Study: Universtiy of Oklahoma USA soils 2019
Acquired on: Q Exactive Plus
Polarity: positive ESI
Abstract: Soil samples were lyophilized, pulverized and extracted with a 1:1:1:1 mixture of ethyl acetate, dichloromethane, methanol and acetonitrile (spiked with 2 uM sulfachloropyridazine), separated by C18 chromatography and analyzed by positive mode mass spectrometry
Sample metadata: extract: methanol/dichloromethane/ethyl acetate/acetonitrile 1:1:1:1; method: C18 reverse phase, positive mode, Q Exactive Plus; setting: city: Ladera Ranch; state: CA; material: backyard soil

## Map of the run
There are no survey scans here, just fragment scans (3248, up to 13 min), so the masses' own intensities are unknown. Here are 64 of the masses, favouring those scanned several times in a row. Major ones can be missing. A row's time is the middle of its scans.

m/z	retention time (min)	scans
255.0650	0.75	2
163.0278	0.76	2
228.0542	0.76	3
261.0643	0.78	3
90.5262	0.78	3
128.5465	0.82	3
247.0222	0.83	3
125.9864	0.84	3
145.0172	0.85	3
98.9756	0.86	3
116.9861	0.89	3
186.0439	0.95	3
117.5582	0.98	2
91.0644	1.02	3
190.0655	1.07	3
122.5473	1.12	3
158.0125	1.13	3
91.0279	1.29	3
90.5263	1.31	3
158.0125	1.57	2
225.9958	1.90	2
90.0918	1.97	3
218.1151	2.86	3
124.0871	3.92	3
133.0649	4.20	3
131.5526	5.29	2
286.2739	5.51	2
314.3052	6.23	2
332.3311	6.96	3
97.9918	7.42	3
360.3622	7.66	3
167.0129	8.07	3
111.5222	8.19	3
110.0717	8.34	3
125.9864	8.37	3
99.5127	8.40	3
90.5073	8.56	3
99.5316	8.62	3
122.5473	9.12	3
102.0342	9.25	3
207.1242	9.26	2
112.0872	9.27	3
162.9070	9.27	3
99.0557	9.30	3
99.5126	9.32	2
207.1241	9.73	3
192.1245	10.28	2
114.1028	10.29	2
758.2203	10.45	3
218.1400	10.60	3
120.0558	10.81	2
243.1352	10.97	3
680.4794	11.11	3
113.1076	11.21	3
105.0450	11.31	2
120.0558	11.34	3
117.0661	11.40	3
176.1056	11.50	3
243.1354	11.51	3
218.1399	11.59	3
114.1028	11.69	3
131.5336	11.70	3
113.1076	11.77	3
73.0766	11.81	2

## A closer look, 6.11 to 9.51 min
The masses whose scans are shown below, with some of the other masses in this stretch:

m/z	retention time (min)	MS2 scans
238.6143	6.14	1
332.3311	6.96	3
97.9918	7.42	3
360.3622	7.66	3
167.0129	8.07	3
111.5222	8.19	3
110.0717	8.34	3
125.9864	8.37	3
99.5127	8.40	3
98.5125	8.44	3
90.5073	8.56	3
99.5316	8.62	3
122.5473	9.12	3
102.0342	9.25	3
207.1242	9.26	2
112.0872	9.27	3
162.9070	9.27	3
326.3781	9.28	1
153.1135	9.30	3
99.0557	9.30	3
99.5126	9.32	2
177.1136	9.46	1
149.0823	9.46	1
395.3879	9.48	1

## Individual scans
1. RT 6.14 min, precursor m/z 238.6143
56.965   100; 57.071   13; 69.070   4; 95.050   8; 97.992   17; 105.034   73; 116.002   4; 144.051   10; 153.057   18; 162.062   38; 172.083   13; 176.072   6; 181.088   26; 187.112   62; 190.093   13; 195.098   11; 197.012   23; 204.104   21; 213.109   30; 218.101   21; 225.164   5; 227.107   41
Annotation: No confident formula. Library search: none.

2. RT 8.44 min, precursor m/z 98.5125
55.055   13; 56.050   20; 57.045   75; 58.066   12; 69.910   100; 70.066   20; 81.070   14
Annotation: No confident formula. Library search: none.

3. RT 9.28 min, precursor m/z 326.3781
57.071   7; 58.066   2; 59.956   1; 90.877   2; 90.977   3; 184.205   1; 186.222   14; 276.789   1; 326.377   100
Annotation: Likely Didecyl-dimethylammonium, CCCCCCCCCC[N+](C)(C)CCCCCCCCCC or a close isomer (C22H48N, [M]+).
Ranked candidates for C22H48N [M]+: Didecyl-dimethylammonium, CCCCCCCCCC[N+](C)(C)CCCCCCCCCC: 47%; something else: 53%

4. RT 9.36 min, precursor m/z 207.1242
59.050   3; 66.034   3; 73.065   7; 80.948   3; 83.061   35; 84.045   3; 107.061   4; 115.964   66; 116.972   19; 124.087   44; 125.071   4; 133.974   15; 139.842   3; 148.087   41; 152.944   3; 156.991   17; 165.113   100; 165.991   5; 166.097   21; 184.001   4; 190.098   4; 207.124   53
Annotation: Composition C10H15N4O+; not identified further.

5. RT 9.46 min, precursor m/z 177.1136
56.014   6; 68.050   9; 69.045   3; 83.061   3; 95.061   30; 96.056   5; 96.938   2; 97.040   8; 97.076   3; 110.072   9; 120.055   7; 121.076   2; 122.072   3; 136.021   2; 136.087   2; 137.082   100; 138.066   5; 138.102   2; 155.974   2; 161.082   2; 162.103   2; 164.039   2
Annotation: Composition C9H13N4+; not identified further.

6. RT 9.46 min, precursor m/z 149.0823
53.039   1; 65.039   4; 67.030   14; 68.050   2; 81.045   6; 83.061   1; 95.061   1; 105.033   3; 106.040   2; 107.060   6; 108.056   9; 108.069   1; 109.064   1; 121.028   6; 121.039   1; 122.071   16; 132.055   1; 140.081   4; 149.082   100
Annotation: Composition C7H9N4+; not identified further.

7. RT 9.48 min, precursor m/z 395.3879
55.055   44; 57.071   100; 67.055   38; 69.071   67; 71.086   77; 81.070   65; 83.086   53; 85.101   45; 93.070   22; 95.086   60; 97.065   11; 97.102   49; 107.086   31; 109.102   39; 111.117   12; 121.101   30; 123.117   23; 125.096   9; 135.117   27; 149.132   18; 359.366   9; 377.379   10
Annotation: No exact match. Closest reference: FA 22:1 ([M+H]+ 339.3258), shifted by +56.0626 (+C4H8). Formula C26H50O2, [M+H]+. Most simply C4H8 more (longer chain), position undetermined.

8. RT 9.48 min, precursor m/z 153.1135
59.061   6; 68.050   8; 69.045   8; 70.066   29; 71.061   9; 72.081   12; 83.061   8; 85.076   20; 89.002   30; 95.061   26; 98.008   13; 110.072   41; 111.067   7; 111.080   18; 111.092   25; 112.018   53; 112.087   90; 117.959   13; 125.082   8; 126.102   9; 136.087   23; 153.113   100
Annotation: Composition C7H13N4+; not identified further.

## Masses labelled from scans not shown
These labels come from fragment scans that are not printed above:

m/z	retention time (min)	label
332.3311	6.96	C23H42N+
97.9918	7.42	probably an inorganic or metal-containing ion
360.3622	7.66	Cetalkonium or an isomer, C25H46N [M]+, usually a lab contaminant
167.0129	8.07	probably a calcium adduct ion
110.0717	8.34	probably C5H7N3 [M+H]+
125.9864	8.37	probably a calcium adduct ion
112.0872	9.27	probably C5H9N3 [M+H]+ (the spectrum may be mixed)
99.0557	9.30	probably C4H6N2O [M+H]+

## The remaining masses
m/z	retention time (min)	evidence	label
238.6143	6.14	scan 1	not assigned
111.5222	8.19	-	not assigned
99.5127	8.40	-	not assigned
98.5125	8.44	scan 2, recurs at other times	not assigned (perhaps background, or a peak's tail)
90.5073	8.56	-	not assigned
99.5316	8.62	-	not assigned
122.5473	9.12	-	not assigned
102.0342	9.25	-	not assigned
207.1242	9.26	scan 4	C10H15N4O+
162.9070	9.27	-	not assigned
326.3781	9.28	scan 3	likely Didecyl-dimethylammonium or an isomer, C22H48N [M]+, usually a lab contaminant
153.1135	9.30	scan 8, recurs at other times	C7H13N4+ (perhaps background, or a peak's tail)
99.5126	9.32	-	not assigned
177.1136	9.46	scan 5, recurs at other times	C9H13N4+ (perhaps background, or a peak's tail)
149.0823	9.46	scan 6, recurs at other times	C7H9N4+ (perhaps background, or a peak's tail)
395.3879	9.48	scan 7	probably C26H50O2 [M+H]+